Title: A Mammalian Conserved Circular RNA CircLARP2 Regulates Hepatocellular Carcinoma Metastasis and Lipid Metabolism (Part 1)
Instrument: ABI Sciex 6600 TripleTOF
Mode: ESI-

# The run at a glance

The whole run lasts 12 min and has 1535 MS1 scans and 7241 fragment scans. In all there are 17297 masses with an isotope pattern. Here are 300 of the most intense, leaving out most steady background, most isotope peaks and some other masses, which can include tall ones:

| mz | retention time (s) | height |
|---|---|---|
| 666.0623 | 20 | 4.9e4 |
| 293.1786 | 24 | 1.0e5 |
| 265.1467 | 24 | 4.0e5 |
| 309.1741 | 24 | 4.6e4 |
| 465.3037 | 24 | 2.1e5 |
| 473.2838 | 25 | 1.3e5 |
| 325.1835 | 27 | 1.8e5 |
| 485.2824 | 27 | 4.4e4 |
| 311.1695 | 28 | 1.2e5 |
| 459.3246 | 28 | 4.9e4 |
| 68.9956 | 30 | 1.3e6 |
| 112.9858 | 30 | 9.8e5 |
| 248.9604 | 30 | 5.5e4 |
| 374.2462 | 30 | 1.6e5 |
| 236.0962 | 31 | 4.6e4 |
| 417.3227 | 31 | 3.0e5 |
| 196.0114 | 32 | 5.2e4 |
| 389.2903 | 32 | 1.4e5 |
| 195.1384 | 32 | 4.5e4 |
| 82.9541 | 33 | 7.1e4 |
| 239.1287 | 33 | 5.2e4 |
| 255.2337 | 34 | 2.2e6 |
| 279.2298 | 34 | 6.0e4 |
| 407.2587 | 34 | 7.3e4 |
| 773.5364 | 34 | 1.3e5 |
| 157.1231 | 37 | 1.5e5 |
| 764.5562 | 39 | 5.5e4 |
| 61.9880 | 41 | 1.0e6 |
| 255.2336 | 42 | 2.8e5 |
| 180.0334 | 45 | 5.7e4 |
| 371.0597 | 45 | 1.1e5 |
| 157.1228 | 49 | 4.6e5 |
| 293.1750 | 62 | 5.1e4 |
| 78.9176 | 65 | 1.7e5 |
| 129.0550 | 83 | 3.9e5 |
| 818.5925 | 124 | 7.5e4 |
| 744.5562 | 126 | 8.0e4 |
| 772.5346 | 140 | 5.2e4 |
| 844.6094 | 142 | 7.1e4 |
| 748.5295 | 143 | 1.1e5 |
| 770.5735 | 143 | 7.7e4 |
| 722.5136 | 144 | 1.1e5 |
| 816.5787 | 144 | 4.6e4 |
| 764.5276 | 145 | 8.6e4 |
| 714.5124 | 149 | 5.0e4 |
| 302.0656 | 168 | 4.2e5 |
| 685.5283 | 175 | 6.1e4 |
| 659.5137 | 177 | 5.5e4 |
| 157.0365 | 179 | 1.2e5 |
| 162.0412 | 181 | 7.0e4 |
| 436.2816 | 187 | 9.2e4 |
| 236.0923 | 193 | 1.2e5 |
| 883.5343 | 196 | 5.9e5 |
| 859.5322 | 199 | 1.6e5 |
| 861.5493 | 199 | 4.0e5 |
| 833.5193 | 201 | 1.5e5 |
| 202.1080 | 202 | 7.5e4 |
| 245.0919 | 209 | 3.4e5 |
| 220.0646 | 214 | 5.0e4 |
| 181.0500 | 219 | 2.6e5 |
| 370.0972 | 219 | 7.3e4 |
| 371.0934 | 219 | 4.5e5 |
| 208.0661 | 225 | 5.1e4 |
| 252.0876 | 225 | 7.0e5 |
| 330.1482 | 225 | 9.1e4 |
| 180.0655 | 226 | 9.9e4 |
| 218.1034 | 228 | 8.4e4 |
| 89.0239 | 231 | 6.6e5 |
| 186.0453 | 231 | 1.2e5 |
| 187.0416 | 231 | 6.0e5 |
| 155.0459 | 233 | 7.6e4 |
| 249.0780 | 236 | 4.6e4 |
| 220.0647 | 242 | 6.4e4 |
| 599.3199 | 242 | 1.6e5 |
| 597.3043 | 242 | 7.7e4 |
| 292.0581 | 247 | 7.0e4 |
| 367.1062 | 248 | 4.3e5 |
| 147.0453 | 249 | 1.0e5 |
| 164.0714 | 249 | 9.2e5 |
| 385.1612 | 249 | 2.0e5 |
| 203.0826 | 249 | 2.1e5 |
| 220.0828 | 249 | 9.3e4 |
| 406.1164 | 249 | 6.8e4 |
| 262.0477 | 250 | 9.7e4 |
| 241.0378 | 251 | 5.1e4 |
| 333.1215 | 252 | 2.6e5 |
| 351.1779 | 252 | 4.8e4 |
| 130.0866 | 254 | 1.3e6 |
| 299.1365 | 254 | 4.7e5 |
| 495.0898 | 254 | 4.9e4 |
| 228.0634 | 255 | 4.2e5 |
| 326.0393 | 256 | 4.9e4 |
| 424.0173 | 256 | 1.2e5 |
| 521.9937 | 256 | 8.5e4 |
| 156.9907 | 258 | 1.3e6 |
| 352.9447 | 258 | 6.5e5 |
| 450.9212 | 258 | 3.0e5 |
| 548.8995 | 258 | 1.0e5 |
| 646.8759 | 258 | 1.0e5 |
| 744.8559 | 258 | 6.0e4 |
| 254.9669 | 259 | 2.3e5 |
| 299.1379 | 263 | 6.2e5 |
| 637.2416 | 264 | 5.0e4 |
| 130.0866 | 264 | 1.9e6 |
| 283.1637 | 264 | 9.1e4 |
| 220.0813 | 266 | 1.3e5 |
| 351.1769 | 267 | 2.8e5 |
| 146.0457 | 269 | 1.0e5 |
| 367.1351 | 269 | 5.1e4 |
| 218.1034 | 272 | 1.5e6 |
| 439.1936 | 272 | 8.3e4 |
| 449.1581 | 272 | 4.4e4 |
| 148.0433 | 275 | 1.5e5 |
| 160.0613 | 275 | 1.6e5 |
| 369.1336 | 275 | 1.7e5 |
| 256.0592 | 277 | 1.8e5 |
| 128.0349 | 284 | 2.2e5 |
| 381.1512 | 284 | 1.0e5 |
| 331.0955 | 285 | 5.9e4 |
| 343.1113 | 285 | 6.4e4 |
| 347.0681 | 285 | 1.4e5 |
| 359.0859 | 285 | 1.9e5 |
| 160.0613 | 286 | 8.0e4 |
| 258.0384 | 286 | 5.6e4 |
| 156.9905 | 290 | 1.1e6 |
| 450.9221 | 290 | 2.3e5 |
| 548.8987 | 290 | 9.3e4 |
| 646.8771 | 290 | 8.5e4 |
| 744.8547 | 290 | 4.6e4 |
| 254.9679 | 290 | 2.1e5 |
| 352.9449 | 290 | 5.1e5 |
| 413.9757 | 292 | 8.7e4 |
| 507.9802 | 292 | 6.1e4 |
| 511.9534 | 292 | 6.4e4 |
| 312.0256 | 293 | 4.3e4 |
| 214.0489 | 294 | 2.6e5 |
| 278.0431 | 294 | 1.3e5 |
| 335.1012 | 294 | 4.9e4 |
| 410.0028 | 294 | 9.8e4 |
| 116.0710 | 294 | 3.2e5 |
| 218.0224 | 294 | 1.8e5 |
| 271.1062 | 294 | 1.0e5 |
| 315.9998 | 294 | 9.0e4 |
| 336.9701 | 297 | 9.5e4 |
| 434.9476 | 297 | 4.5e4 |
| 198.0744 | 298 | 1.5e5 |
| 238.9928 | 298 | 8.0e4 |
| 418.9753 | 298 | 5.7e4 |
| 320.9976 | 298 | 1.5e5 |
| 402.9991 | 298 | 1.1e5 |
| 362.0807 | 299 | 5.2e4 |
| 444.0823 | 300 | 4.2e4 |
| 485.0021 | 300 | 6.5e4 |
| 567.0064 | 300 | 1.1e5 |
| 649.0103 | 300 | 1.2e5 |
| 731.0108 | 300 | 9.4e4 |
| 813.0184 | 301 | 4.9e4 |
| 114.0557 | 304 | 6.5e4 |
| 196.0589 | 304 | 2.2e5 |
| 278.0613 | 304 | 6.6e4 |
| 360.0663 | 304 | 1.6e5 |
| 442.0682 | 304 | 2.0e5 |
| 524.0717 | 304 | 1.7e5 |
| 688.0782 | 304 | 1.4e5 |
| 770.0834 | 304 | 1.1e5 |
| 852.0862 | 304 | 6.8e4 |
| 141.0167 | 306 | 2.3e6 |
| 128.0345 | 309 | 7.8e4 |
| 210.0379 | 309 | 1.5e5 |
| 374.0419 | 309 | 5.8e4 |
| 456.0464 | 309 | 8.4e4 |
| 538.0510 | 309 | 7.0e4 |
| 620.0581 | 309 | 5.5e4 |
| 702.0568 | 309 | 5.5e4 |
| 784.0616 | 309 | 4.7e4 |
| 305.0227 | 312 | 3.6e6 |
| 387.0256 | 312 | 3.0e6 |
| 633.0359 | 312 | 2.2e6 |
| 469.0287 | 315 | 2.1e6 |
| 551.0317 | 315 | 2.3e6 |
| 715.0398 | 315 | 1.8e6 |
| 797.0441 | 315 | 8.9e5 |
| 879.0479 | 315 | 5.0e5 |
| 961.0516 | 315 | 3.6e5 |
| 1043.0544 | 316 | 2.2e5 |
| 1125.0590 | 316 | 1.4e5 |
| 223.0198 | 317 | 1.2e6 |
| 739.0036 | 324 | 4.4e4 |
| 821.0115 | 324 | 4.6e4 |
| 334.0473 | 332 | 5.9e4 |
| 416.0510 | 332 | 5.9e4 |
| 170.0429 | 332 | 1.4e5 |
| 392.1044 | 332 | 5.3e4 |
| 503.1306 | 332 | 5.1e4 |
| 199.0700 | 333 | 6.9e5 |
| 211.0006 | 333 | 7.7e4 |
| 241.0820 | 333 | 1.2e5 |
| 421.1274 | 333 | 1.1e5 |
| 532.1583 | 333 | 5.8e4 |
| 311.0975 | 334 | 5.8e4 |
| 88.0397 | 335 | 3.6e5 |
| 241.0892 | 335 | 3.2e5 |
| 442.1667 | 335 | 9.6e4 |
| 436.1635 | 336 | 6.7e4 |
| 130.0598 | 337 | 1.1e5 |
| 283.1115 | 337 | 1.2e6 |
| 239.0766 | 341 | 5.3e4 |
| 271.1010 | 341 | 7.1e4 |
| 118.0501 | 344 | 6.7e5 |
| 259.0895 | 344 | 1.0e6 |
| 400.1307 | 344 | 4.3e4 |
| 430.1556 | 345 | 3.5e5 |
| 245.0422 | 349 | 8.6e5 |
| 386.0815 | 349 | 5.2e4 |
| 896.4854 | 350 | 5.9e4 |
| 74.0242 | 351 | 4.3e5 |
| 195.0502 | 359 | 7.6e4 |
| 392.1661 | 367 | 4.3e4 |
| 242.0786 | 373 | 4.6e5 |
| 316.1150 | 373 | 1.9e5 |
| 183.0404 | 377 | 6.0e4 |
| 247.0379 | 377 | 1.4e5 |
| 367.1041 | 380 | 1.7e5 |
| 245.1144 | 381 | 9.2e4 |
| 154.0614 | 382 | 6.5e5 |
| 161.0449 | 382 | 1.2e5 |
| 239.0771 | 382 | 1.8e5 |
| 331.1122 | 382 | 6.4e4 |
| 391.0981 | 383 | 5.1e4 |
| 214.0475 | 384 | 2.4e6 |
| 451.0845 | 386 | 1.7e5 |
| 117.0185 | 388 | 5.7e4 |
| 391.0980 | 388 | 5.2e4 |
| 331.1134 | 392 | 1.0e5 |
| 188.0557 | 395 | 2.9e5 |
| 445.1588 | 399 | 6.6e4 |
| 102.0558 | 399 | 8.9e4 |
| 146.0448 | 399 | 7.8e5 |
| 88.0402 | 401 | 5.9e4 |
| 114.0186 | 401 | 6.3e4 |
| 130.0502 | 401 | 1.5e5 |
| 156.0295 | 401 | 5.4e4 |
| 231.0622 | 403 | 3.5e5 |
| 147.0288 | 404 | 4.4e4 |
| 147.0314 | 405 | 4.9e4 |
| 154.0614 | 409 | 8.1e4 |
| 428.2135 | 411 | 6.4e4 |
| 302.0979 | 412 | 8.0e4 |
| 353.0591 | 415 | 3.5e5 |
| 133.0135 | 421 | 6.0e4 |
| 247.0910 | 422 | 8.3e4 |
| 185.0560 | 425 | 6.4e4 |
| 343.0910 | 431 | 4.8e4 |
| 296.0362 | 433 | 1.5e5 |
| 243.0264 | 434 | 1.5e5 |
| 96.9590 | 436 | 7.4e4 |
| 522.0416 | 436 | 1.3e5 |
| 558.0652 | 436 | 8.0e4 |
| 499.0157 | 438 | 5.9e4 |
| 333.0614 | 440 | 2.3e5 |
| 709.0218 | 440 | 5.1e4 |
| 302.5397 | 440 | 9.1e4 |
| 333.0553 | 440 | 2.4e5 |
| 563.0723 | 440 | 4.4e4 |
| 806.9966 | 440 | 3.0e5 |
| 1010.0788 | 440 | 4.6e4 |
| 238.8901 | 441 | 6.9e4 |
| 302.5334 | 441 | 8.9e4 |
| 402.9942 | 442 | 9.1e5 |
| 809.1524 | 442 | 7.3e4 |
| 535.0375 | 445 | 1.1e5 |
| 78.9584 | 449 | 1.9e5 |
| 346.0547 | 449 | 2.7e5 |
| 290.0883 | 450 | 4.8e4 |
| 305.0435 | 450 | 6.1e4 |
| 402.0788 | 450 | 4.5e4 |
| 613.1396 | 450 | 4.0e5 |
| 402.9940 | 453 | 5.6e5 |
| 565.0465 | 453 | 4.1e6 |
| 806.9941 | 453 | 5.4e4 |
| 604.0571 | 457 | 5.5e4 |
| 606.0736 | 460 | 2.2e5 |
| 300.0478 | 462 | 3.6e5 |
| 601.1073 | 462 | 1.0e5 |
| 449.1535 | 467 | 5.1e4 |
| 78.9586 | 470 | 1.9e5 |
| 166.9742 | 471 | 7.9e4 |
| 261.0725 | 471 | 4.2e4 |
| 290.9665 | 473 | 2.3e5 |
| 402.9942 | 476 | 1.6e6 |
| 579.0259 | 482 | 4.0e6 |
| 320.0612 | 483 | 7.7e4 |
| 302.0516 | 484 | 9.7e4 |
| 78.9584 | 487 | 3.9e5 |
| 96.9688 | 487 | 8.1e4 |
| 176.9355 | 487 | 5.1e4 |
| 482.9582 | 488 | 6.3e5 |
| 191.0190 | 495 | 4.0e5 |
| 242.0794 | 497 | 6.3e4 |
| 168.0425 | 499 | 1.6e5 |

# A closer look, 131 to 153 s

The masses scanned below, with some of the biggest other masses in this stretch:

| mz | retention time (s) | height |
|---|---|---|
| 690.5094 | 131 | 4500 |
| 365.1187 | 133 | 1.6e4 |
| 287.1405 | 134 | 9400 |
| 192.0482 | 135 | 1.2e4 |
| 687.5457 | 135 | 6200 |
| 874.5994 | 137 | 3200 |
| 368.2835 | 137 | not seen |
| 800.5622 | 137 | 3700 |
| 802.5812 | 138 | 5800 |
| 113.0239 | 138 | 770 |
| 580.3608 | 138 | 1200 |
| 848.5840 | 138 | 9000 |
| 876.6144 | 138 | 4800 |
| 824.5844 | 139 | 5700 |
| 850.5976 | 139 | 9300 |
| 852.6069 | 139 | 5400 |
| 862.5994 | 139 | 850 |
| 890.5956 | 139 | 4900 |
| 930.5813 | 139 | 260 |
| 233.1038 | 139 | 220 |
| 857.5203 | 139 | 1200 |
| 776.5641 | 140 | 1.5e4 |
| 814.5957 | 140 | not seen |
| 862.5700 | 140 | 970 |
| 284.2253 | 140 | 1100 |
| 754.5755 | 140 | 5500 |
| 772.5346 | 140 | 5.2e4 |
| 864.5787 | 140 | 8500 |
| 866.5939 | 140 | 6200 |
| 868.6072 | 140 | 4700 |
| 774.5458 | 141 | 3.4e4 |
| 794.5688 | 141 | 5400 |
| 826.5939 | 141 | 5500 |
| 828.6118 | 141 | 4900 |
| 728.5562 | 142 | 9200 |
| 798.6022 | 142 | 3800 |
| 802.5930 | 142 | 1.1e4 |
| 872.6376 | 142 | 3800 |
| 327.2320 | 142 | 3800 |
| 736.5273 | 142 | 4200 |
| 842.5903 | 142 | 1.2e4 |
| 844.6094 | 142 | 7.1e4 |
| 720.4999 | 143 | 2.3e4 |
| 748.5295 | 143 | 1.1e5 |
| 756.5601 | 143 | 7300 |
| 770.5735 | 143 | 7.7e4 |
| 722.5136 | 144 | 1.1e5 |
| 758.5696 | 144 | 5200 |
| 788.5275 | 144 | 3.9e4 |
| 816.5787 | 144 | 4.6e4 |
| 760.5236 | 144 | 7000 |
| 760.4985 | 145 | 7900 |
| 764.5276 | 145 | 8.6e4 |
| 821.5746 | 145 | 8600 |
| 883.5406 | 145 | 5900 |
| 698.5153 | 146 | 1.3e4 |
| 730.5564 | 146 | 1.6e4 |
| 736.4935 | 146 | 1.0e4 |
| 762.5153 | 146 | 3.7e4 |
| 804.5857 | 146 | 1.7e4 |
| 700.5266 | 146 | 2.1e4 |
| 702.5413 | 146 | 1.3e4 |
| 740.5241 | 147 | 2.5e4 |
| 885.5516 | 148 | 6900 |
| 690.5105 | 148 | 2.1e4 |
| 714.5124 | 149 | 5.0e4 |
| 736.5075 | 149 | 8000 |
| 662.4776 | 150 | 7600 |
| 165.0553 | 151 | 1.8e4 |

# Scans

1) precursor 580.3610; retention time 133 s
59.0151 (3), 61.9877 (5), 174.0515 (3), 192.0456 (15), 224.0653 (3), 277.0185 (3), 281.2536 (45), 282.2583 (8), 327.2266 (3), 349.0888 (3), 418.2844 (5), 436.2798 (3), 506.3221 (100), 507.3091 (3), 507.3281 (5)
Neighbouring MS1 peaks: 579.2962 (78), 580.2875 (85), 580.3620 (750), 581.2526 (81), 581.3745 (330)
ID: A weak lead: LPC 18:1, C26H52NO7P, [M+CH3COO]-. Confidence 0.55.
Peak assignments: m/z 506.3221 C25H49NO7P- (C3H6O2 lost)

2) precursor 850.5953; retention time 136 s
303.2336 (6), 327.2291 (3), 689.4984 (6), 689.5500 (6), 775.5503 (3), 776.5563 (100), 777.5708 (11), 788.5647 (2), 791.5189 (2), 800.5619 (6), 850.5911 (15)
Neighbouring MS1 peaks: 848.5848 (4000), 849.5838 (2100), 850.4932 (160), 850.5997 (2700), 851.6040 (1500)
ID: Tentative composition C48H85NO9P-. Confidence 0.83.
Peak assignments: m/z 850.5911 precursor; m/z 776.5563 C45H79NO7P- (C3H6O2 lost); m/z 303.2336 C20H31O2-

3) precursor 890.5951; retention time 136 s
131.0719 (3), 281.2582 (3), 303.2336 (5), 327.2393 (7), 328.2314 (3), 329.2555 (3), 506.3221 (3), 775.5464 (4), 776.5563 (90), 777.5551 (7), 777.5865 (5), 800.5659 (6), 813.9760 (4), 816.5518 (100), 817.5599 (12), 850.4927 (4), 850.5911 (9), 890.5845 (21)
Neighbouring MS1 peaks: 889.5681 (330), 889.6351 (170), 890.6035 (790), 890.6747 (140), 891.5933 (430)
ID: A weak lead: PC 40:7, C48H82NO8P, [M+CH3COO]-. A better scan would help confirm this. Confidence 0.69.
Peak assignments: m/z 890.5845 precursor; m/z 816.5518 C47H79NO8P- (C3H6O2 lost); m/z 776.5563 C45H79NO7P- (C5H6O3 lost); m/z 303.2336 C20H31O2-

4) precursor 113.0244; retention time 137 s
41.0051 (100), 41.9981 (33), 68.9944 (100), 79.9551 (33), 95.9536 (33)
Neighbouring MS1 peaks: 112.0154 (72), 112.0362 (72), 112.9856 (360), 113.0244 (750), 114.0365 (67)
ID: Tentative composition C5H5O3-. A better scan would help confirm this. Much of the strong signal is not assigned to this ion.

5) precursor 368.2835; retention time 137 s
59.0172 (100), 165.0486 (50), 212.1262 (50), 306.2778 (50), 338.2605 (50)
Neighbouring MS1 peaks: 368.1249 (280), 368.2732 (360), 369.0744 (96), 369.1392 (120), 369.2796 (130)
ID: Tentative composition C21H38NO4-. A better scan would help confirm this. Much of the strong signal is not assigned to this ion.

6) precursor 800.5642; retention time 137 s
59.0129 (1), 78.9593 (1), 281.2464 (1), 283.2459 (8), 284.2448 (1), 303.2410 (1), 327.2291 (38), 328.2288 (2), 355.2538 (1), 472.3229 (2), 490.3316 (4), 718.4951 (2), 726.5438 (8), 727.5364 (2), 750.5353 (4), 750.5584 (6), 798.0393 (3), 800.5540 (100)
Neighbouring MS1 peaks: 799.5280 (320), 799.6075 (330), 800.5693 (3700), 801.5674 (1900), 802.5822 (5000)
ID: C47H79NO7P-; most likely C47H80NO7P as [M-H]-. No structure assigned. A better scan would help confirm this. Confidence 0.71.
Peak assignments: m/z 800.5540 precursor; m/z 718.4951 C45H69NO4P-; m/z 328.2288 C21H30NO2-; m/z 327.2291 C15H36O5P-

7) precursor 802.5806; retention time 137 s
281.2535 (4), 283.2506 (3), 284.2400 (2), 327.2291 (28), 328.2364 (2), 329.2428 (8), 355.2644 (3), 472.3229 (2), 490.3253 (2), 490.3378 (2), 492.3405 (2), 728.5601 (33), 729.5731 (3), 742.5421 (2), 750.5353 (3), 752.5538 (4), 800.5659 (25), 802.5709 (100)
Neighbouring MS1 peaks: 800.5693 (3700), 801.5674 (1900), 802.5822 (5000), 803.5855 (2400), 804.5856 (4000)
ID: Tentative composition C47H81NO7P-. A better scan would help confirm this.

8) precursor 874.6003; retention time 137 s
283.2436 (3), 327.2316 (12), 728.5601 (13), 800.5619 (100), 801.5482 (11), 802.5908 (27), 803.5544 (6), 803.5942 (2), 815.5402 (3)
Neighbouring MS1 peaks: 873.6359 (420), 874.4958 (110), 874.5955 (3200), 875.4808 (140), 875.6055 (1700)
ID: Tentative composition C50H85NO9P-. Confidence 0.63.
Peak assignments: m/z 803.5544 C47H80O8P- (C3H5NO lost); m/z 801.5482 C47H78O8P- (C3H7NO lost)

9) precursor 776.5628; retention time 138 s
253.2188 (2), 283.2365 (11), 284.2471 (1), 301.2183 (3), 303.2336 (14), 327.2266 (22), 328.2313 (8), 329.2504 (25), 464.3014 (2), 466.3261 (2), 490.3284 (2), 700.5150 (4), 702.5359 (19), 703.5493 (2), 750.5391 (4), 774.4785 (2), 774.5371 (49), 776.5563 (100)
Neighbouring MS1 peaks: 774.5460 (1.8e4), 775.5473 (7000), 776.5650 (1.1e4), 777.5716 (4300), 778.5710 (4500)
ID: Tentative composition C45H79NO7P-. A better scan would help confirm this. Confidence 0.77.
Peak assignments: m/z 776.5563 precursor; m/z 750.5391 C43H77NO7P- (C2H2 lost); m/z 490.3284 C25H49NO6P-; m/z 466.3261 C23H49NO6P-; m/z 329.2504 C22H33O2-; m/z 303.2336 C20H31O2-; m/z 301.2183 C20H29O2-; m/z 253.2188 C16H29O2-

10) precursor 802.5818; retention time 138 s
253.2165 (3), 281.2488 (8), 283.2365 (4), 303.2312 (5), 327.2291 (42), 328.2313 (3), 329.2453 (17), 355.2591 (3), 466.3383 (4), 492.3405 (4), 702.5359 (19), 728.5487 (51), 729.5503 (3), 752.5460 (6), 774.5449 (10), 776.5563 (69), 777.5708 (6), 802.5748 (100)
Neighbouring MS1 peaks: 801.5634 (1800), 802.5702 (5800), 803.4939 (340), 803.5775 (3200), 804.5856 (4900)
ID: Tentative composition C47H81NO7P-. A better scan would help confirm this. Confidence 0.71.
Peak assignments: m/z 802.5748 precursor; m/z 776.5563 C45H79NO7P- (C2H2 lost); m/z 774.5449 C45H77NO7P- (C2H4 lost); m/z 327.2291 C15H36O5P-; m/z 303.2312 C20H31O2-; m/z 281.2488 C18H33O2-; m/z 253.2165 C16H29O2-

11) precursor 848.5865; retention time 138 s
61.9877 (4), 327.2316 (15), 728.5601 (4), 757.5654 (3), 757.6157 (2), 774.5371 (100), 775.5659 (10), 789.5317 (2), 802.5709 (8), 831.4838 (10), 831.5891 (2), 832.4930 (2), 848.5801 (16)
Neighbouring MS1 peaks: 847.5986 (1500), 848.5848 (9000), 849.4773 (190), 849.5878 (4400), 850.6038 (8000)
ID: A weak lead: PS O-42:6, C48H84NO9P, [M-H]-. A better scan would help confirm this. Confidence 0.54.
Peak assignments: m/z 848.5801 precursor; m/z 802.5709 C47H81NO7P- (CH2O2 lost); m/z 774.5371 C45H77NO7P- (C3H6O2 lost); m/z 728.5601 C41H79NO7P- (C7H4O2 lost)

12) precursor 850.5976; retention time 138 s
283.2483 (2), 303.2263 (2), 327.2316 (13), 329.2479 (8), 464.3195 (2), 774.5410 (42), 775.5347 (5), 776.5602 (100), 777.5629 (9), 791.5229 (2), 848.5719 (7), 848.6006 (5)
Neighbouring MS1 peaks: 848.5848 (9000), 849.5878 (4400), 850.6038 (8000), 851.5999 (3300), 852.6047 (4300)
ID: Composition C48H85NO9P-; not identified further. A better scan would help confirm this. Confidence 0.96.
Peak assignments: m/z 776.5602 C45H79NO7P- (C3H6O2 lost); m/z 774.5410 C45H77NO7P- (C3H8O2 lost); m/z 329.2479 C22H33O2-

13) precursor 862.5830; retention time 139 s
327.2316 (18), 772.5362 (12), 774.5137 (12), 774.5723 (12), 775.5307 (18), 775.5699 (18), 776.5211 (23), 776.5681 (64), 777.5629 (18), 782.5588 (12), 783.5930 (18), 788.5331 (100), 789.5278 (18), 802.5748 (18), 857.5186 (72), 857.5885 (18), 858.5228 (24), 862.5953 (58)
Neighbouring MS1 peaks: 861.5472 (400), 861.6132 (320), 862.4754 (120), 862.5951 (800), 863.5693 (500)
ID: Tentative composition C45H85NO12P-. Another ion of the same compound would help confirm this.

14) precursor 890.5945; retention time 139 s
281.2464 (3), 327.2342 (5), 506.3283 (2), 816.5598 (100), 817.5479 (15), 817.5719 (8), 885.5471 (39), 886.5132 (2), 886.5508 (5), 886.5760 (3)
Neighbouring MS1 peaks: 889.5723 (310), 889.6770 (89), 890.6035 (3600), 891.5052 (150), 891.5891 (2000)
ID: Composition C50H85NO10P-; not identified further.

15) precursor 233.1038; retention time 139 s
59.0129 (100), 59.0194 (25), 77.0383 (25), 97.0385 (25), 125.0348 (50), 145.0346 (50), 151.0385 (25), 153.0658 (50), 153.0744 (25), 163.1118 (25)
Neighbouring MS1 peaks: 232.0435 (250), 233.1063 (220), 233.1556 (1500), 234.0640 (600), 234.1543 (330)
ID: Tentatively Cyclo(his-pro), O=C1C(Cc2cnc[nH]2)N=C(O)C2CCCN12 (C11H14N4O2, [M-H]-). A better scan would help confirm this. Confidence 0.61. The spectrum may be mixed.
Peak assignments: m/z 153.0658 C7H9N2O2- (C4H4N2 lost); m/z 125.0348 C5H5N2O2- (C6H8N2 lost); m/z 77.0383 C6H5- (C5H8N4O2 lost); m/z 59.0129 C2H3O2- (C9H10N4 lost)
Ranked candidates for C11H14N4O2 [M-H]-: Cyclo(his-pro), O=C1C(Cc2cnc[nH]2)N=C(O)C2CCCN12, p=61%; none of these, p=39%

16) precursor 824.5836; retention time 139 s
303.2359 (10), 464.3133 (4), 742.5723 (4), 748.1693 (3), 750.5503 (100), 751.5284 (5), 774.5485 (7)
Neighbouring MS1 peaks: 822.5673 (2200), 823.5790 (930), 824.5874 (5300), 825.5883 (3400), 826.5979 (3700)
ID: Composition C46H83NO9P-; not identified further. A better scan would help confirm this.

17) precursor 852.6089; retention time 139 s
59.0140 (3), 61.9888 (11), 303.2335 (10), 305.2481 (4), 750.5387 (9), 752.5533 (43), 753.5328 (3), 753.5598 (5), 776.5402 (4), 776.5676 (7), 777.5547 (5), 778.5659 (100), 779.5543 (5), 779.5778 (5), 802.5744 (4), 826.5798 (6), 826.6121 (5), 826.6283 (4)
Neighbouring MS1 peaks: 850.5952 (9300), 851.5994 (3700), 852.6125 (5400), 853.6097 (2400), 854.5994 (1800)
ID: Tentative composition C48H87NO9P-. Much of the strong signal is not assigned to this ion.

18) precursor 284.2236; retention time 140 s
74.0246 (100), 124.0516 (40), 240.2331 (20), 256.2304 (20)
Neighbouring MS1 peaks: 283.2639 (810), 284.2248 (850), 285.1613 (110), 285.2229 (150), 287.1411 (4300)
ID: Tentatively Gly-C14:0, CCCCCCCCCCCCCC(=O)NCC(=O)O or a related isomer (C16H31NO3, [M-H]-). Confidence 0.68. Likely class: Carboxylic acids and derivatives.
Peak assignments: m/z 240.2331 C15H30NO- (CO2 lost); m/z 74.0246 C2H4NO2-

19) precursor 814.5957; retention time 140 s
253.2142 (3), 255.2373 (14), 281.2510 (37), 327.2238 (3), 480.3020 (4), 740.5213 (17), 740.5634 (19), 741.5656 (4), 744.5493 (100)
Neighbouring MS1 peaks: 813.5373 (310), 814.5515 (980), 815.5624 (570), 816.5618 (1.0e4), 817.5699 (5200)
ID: A weak lead: PC O-36:3, C44H84NO7P, [M+HCOO]-. Confidence 0.51.
Peak assignments: m/z 744.5493 C41H79NO8P- (C4H6O lost); m/z 740.5213 C41H75NO8P- (C4H10O lost)

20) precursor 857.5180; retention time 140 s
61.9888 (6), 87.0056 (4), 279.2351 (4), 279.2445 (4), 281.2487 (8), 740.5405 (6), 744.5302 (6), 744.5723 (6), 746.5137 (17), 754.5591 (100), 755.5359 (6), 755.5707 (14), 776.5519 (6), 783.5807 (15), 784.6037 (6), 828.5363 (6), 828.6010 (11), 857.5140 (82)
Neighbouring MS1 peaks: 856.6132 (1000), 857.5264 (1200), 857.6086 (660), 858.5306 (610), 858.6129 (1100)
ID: Tentative composition C45H78O13P-. Confidence 0.59.
Peak assignments: m/z 857.5140 precursor; m/z 281.2487 C18H33O2-

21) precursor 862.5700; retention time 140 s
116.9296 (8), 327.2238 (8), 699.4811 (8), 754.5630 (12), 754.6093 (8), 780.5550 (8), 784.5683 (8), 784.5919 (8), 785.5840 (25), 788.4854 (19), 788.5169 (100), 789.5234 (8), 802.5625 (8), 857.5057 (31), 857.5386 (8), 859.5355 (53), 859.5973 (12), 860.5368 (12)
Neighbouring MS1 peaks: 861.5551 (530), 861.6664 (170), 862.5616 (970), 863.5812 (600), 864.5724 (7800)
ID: Tentative composition C46H86ClNO9P-. Another ion of the same compound would help confirm this.

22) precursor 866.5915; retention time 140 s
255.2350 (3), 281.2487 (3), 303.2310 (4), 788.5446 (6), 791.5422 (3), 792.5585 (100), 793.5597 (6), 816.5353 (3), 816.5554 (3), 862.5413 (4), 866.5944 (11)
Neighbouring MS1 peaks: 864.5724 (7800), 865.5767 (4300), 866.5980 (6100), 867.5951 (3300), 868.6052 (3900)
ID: Composition C46H86NNaO10P-; not identified further. Another ion of the same compound would help confirm this.

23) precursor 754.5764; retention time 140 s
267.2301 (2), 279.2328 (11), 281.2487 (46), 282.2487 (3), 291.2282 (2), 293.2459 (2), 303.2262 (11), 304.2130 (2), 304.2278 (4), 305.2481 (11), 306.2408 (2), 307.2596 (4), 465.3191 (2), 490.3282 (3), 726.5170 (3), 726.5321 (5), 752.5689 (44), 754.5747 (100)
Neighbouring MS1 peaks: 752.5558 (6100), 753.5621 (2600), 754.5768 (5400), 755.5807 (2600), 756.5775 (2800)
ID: Likely the lipid PE O-38:3 (C43H82NO7P, [M-H]-). Confidence 0.75.
Peak assignments: m/z 754.5747 precursor; m/z 490.3282 C25H49NO6P-; m/z 305.2481 C20H33O2-; m/z 293.2459 C19H33O2-; m/z 281.2487 C18H33O2-; m/z 279.2328 C18H31O2-

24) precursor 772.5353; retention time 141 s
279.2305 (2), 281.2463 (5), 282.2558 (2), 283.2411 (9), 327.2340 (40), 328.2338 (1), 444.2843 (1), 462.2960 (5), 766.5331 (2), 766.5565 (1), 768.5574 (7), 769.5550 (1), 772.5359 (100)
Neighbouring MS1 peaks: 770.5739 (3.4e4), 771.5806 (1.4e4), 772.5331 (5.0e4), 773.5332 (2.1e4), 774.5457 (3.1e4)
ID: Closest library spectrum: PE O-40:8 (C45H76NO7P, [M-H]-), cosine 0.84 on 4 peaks; too weak to name it.

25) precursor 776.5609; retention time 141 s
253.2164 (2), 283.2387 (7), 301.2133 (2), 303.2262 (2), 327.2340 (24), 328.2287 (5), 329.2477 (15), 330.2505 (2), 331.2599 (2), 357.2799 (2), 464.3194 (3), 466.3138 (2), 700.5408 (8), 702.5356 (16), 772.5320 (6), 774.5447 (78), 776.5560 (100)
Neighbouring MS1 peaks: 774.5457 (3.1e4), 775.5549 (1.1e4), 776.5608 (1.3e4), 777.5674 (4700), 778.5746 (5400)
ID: Comes out with scan 12, whose fragments include this mass, so it may be a piece broken off in the ion source. From this scan alone: Tentative composition C45H79NO7P-.

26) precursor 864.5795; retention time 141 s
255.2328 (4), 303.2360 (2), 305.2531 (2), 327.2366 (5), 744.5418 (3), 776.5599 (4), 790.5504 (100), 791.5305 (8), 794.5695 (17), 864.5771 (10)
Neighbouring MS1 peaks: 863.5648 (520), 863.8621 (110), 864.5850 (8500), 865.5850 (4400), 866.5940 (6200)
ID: Likely the lipid PC 38:6 (C46H80NO8P, [M+CH3COO]-). Confidence 0.80.
Peak assignments: m/z 864.5771 precursor; m/z 794.5695 C45H81NO8P- (C3H2O2 lost)

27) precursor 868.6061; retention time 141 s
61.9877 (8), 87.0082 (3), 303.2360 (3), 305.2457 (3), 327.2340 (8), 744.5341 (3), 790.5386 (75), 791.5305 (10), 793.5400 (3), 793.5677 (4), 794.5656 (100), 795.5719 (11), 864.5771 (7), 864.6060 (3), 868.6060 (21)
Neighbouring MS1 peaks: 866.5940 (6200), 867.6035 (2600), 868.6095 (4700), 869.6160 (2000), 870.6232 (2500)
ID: Likely the lipid PC 38:4 (C46H84NO8P, [M+CH3COO]-). Confidence 0.75.
Peak assignments: m/z 868.6060 precursor; m/z 794.5656 C45H81NO8P- (C3H6O2 lost); m/z 790.5386 C45H77NO8P-; m/z 327.2340 C22H31O2-

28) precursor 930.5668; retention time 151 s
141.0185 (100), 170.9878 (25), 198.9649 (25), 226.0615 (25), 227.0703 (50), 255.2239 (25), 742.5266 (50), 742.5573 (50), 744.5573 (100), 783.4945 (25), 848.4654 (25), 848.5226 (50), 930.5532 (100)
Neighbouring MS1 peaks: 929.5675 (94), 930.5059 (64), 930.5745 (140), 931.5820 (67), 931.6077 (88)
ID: This mass peaks at the same time as that of scan 11, and together they fit one molecule, C48H84NO9P, as [M-H]- there and [M-H+CH3COONa]- here. Without that clue: Tentative composition C46H84F3NO12P-. Another ion of the same compound would help confirm this. Confidence 0.79. The spectrum may be mixed.
Peak assignments: m/z 198.9649 C3H4O8P-; m/z 141.0185 C6H5O4-

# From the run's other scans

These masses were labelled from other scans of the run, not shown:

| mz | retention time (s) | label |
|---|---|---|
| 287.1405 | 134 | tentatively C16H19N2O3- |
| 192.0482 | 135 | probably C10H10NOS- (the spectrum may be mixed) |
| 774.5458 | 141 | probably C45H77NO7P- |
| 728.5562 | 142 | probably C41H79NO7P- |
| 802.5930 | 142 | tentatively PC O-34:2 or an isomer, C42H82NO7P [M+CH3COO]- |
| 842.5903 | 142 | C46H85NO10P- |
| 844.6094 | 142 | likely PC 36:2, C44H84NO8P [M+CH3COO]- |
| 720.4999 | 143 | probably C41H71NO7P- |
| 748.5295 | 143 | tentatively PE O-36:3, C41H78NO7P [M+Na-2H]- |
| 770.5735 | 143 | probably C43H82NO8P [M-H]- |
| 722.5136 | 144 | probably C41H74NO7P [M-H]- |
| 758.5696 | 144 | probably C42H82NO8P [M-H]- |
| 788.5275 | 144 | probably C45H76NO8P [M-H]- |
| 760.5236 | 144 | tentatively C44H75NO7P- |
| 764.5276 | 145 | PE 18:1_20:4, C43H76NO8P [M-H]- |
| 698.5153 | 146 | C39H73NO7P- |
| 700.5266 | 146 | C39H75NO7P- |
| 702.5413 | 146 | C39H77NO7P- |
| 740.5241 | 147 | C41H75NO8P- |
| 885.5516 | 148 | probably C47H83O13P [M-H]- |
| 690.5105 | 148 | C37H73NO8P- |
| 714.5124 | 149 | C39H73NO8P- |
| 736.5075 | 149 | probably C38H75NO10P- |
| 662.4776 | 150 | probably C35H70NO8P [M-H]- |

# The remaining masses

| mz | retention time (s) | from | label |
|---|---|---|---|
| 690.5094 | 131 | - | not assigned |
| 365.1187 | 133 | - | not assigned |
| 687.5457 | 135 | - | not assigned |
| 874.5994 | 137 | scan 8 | tentatively C50H85NO9P- |
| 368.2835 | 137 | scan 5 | tentatively C21H38NO4- (the spectrum may be mixed) (not in the survey scan, so doubtful) |
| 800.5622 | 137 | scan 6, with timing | C47H79NO7P-, probably an in-source fragment of the molecule that gives 874.5994 (tentatively C50H85NO9P-) |
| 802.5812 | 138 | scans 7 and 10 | tentatively C47H81NO7P- |
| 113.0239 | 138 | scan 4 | tentatively C5H5O3- (the spectrum may be mixed) |
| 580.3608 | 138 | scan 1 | tentatively LPC 18:1, C26H52NO7P [M+CH3COO]- |
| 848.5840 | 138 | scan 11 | tentatively PS O-42:6, C48H84NO9P [M-H]- |
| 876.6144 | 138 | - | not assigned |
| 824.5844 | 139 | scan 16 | probably C46H83NO9P- |
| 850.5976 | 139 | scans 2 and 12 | tentatively C48H85NO9P- |
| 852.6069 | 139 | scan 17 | tentatively C48H87NO9P- (the spectrum may be mixed) |
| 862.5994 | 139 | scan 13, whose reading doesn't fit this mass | not assigned |
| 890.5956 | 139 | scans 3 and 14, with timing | tentatively PC 40:7, C48H82NO8P [M+CH3COO]-, though it may just be [M-H+CH3COONa]- of the molecule that gives 868.6072 (likely PC 38:4) |
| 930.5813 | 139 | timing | probably [M-H+CH3COONa]- of the molecule that gives 848.5840 (tentatively PS O-42:6) |
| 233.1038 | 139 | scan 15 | tentatively Cyclo(his-pro), C11H14N4O2 [M-H]- (the spectrum may be mixed) |
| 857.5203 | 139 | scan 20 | tentatively C45H78O13P- |
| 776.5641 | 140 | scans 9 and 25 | tentatively C45H79NO7P- |
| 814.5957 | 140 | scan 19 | tentatively PC O-36:3, C44H84NO7P [M+HCOO]- (not in the survey scan, so doubtful) |
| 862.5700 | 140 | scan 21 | tentatively C46H86ClNO9P- |
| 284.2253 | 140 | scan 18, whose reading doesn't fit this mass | not assigned |
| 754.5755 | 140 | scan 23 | likely PE O-38:3, C43H82NO7P [M-H]- |
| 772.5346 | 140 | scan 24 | not assigned |
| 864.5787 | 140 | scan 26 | likely PC 38:6, C46H80NO8P [M+CH3COO]- |
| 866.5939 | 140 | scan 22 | probably C46H86NNaO10P- |
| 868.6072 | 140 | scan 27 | likely PC 38:4, C46H84NO8P [M+CH3COO]- |
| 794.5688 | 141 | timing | probably an in-source fragment of the molecule that gives 864.5787 (likely PC 38:6) |
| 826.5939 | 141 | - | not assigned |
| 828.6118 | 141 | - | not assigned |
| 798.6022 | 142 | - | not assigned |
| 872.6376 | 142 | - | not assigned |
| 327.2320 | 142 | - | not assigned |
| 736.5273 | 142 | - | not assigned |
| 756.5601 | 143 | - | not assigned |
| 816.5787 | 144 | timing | probably [M+HCOO]- of the molecule that gives 770.5735 (C43H82NO8P) |
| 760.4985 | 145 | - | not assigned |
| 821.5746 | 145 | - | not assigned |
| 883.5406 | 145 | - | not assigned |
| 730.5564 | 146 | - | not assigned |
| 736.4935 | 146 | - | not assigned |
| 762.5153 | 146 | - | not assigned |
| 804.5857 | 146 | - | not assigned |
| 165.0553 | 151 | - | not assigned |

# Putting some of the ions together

- At 138 s, 2 masses probably come from one molecule, tentatively PS O-42:6 (C48H84NO9P): 848.5840 [M-H]- and 930.5813 [M-H+CH3COONa]-.
- At 140 s, 2 masses probably come from one molecule, likely PC 38:6 (C46H80NO8P): 864.5787 [M+CH3COO]- and 794.5688 fragment.
- At 143 s, 2 masses probably come from one molecule, C43H82NO8P: 770.5735 [M-H]- and 816.5787 [M+HCOO]-.